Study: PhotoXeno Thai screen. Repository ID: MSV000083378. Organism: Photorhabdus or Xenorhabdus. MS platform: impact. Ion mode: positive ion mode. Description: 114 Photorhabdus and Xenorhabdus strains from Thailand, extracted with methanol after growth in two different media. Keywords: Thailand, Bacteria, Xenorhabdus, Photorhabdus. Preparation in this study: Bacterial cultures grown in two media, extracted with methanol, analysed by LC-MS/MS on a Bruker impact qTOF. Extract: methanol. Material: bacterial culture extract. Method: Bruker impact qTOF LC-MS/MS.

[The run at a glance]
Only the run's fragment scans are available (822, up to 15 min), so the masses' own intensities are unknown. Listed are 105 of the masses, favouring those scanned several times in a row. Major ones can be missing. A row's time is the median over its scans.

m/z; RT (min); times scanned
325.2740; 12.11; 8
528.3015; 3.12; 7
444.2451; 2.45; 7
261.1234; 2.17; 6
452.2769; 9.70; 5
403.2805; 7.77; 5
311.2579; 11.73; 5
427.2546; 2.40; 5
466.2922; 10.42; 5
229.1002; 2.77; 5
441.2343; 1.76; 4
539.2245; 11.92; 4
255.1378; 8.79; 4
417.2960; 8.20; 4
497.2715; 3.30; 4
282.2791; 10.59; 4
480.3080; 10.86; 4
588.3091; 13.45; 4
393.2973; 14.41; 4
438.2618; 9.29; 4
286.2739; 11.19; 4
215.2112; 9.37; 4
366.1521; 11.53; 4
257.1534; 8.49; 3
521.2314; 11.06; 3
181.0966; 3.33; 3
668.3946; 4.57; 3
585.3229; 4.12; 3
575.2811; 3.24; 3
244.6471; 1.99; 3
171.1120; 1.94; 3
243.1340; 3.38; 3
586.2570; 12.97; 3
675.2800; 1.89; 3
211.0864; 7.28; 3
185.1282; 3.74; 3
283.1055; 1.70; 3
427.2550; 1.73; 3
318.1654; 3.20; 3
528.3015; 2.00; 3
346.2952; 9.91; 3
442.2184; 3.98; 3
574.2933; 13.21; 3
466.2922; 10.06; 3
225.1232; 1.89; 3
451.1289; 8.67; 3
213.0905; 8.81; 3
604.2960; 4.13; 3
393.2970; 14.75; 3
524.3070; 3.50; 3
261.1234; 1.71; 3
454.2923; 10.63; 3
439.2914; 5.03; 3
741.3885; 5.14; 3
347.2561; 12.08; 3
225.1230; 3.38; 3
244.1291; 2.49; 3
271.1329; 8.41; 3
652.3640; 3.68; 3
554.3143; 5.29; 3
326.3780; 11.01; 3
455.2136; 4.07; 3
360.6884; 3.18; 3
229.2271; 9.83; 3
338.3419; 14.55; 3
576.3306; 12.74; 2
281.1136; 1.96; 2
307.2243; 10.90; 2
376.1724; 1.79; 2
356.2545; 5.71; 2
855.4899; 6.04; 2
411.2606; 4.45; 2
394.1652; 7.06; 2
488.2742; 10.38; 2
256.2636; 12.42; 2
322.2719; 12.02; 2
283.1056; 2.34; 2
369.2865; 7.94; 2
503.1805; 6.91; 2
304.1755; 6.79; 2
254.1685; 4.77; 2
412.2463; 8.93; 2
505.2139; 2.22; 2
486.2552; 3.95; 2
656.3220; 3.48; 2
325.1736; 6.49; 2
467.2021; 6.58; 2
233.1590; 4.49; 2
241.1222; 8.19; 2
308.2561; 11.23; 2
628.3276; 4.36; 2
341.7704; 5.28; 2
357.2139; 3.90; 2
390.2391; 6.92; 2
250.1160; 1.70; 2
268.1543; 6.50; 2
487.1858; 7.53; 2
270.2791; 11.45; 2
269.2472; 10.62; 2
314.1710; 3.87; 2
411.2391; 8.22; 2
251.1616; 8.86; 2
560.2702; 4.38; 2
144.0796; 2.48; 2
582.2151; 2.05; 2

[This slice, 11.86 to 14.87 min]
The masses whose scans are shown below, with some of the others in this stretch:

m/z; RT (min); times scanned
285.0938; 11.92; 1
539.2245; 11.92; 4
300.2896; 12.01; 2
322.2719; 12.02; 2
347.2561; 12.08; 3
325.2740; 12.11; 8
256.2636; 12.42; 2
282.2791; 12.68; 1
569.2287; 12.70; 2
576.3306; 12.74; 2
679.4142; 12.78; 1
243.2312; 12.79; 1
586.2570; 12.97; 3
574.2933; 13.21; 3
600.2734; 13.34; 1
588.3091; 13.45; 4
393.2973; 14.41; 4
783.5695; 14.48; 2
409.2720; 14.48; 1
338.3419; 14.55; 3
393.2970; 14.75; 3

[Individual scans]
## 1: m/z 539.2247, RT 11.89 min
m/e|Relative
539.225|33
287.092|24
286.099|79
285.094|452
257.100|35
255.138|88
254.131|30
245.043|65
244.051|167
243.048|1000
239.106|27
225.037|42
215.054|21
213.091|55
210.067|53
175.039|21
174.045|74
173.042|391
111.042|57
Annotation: Best ion formula, uncertain: C34H35O4S+.
Peak assignments: m/z 111.042 C6H7O2+ | m/z 173.042 C11H9S+ | m/z 225.037 C14H9OS+ | m/z 243.048 C14H11O2S+ | m/z 245.043 C17H9S+ | m/z 285.094 C17H17O2S+ | m/z 539.225 C34H35O4S+ (precursor)

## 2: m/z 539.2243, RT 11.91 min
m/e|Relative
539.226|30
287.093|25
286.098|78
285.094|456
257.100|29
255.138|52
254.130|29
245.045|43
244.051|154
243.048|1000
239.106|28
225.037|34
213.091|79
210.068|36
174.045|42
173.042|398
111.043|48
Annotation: Best ion formula, uncertain: C34H35O4S+.
Peak assignments: m/z 111.043 C6H7O2+ | m/z 173.042 C11H9S+ | m/z 243.048 C14H11O2S+ | m/z 285.094 C17H17O2S+ | m/z 539.226 C34H35O4S+ (precursor)

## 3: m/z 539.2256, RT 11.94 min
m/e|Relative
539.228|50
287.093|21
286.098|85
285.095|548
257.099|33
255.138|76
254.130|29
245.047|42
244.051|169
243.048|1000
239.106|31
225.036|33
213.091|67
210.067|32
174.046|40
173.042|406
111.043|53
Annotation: Best ion formula, uncertain: C34H35O4S+.
Peak assignments: m/z 111.043 C6H7O2+ | m/z 173.042 C11H9S+ | m/z 243.048 C14H11O2S+ | m/z 285.095 C17H17O2S+ | m/z 539.228 C34H35O4S+ (precursor)

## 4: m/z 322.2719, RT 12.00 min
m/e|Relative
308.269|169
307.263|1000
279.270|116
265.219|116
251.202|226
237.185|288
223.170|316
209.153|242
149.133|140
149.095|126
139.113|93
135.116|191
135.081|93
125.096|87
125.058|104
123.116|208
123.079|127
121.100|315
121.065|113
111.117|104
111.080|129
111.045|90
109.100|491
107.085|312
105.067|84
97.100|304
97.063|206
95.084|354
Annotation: Best ion formula, uncertain: C18H37NNaO2+. This ion alone may not settle the call.
Peak assignments: m/z 97.100 C7H13+ | m/z 107.085 C8H11+ | m/z 111.080 C7H11O+ | m/z 111.117 C8H15+ | m/z 123.079 C8H11O+ | m/z 123.116 C9H15+ | m/z 125.096 C8H13O+ | m/z 135.116 C10H15+ | m/z 149.133 C11H17+

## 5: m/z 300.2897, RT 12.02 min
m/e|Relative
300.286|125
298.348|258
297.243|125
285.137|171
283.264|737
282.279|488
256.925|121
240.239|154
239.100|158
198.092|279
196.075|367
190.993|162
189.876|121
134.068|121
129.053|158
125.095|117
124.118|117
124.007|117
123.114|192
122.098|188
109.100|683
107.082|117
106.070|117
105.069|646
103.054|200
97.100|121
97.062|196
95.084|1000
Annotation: Best ion formula, uncertain: C18H38NO2+.

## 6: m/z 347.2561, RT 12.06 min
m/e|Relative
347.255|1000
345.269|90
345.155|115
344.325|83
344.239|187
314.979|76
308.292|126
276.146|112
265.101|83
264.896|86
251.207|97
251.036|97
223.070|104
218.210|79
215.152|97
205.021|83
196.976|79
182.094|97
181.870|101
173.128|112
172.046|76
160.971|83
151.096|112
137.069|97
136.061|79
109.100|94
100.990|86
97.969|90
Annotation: Best ion formula, uncertain: C20H36NaO3+. This ion alone may not settle the call.

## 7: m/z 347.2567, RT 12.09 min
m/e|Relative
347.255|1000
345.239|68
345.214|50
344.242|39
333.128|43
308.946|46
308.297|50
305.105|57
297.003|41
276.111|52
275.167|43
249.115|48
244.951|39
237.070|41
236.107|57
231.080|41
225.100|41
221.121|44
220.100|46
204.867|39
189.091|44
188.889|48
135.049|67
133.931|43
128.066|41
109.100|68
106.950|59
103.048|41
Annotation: Best ion formula, uncertain: C20H36NaO3+. This ion alone may not settle the call.

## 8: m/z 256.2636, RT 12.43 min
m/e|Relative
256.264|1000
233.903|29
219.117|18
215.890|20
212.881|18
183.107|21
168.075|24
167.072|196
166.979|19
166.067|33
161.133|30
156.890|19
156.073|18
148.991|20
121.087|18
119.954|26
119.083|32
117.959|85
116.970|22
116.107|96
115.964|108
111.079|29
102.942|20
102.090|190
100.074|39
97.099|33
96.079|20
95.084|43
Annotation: Best ion formula, uncertain: C16H34NO+. A better scan would help confirm this.

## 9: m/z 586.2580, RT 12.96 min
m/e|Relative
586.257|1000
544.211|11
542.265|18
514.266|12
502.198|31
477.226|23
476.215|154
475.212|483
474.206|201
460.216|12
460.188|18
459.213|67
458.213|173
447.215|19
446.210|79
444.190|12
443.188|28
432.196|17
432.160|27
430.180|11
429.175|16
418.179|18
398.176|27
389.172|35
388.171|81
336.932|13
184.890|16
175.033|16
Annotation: Tentative formulas, best first: C29H41NNaO10+, score 0.11; C31H40NO10+, score 0.09.

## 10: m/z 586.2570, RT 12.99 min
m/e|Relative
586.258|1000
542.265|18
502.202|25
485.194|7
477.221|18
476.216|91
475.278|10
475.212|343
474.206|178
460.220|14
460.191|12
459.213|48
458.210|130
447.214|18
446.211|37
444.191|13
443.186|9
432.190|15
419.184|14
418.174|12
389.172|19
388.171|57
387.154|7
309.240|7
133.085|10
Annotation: Tentative formulas, best first: C29H41NNaO10+, score 0.08.

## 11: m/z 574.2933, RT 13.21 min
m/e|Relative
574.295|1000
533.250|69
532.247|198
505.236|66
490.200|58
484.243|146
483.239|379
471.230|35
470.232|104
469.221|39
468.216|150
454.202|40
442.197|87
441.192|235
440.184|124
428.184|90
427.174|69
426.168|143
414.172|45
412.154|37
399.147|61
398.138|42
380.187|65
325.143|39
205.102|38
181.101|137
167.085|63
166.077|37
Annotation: Mass differences fit C3H6 to 532.247. Tentative formulas, best first: C38H40NO4+, score 0.09.

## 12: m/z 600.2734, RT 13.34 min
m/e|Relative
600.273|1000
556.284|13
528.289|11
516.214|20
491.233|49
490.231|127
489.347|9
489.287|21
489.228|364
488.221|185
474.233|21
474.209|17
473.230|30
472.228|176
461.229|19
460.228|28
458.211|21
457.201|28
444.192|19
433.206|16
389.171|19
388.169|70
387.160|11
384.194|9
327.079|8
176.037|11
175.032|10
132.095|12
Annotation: Tentative formulas, best first: C32H42NO10+, score 0.09.

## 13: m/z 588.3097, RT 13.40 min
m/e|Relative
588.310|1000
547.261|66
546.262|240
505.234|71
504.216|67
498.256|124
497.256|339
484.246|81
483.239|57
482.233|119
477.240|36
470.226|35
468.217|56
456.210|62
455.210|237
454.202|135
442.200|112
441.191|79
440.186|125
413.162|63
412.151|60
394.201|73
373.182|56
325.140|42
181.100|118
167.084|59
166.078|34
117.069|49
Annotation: Mass differences fit C3H6 to 546.262. Tentative formulas, best first: C39H42NO4+, score 0.11.

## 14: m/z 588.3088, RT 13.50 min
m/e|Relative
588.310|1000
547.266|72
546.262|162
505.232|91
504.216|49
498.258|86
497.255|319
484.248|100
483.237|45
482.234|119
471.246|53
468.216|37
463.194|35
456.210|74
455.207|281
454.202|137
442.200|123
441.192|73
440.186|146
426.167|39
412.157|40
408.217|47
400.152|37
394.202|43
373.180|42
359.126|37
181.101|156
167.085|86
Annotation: Mass differences fit C3H6 to 546.262. Tentative formulas, best first: C39H42NO4+, score 0.09.

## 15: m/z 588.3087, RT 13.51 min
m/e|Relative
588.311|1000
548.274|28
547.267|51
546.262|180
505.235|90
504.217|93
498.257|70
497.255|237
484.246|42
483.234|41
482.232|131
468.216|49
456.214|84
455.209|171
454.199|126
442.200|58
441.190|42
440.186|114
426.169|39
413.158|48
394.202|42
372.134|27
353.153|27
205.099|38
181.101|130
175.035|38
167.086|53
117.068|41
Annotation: Mass differences fit C3H6 to 546.262. Tentative formulas, best first: C39H42NO4+, score 0.09.

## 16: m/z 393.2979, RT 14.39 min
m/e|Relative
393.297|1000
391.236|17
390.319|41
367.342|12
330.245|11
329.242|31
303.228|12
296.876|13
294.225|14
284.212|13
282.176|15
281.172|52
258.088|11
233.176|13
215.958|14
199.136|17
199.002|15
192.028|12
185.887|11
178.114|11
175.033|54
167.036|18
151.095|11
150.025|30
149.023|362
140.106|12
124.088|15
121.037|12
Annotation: Best ion formula, uncertain: C24H41O4+. A better scan would help confirm this.
Peak assignments: m/z 149.023 C8H5O3+ | m/z 281.172 C16H25O4+ | m/z 329.242 C22H33O2+ | m/z 393.297 C24H41O4+ (precursor)

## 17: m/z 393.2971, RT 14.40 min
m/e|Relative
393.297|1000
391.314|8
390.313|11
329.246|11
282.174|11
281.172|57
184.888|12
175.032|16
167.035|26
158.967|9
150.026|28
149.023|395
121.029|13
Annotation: C22H42NaO4+; most likely C22H42O4 as [M+Na]+. No structure assigned.

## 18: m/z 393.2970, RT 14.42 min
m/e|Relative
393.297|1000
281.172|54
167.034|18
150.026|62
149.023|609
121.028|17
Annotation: C22H42NaO4+; most likely C22H42O4 as [M+Na]+. No structure assigned.

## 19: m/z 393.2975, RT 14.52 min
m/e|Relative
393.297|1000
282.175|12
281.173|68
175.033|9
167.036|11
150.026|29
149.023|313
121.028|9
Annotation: C22H42NaO4+; most likely C22H42O4 as [M+Na]+. No structure assigned.

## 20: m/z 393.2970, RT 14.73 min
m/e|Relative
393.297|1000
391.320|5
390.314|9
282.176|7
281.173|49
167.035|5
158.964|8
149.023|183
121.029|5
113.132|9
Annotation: C22H42NaO4+; most likely C22H42O4 as [M+Na]+. No structure assigned.

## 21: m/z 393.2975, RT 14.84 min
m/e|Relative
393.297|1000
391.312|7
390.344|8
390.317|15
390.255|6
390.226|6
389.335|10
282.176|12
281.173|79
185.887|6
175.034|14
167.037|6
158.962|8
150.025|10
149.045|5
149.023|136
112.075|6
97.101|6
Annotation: Best ion formula, uncertain: C24H41O4+. A better scan would help confirm this.
Peak assignments: m/z 97.101 C7H13+ | m/z 149.023 C8H5O3+ | m/z 281.173 C16H25O4+ | m/z 393.297 C24H41O4+ (precursor)

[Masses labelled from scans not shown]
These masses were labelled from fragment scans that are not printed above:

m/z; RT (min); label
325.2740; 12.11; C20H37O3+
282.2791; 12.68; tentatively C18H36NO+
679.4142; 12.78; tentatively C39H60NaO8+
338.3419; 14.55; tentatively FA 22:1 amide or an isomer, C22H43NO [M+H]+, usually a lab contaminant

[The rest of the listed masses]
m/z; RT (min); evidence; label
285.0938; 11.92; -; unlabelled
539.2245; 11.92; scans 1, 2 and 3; tentatively C34H35O4S+
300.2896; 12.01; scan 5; tentatively C18H38NO2+
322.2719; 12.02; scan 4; tentatively C18H37NNaO2+
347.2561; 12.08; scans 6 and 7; tentatively C20H36NaO3+
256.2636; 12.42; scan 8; tentatively C16H34NO+
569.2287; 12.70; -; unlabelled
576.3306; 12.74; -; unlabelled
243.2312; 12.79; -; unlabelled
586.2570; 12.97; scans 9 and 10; unlabelled
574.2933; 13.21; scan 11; unlabelled
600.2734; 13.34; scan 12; unlabelled
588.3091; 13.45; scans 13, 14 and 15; unlabelled
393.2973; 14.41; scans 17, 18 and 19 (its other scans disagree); probably C22H42O4 [M+Na]+
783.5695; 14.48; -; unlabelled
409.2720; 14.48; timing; probably [M+K]+ of the molecule that gives 393.2973 (C22H42O4)
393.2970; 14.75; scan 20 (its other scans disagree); probably C22H42O4 [M+Na]+

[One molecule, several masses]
- At 14.41 min, 2 masses probably come from one molecule, C22H42O4: 393.2973 [M+Na]+ and 409.2720 [M+K]+.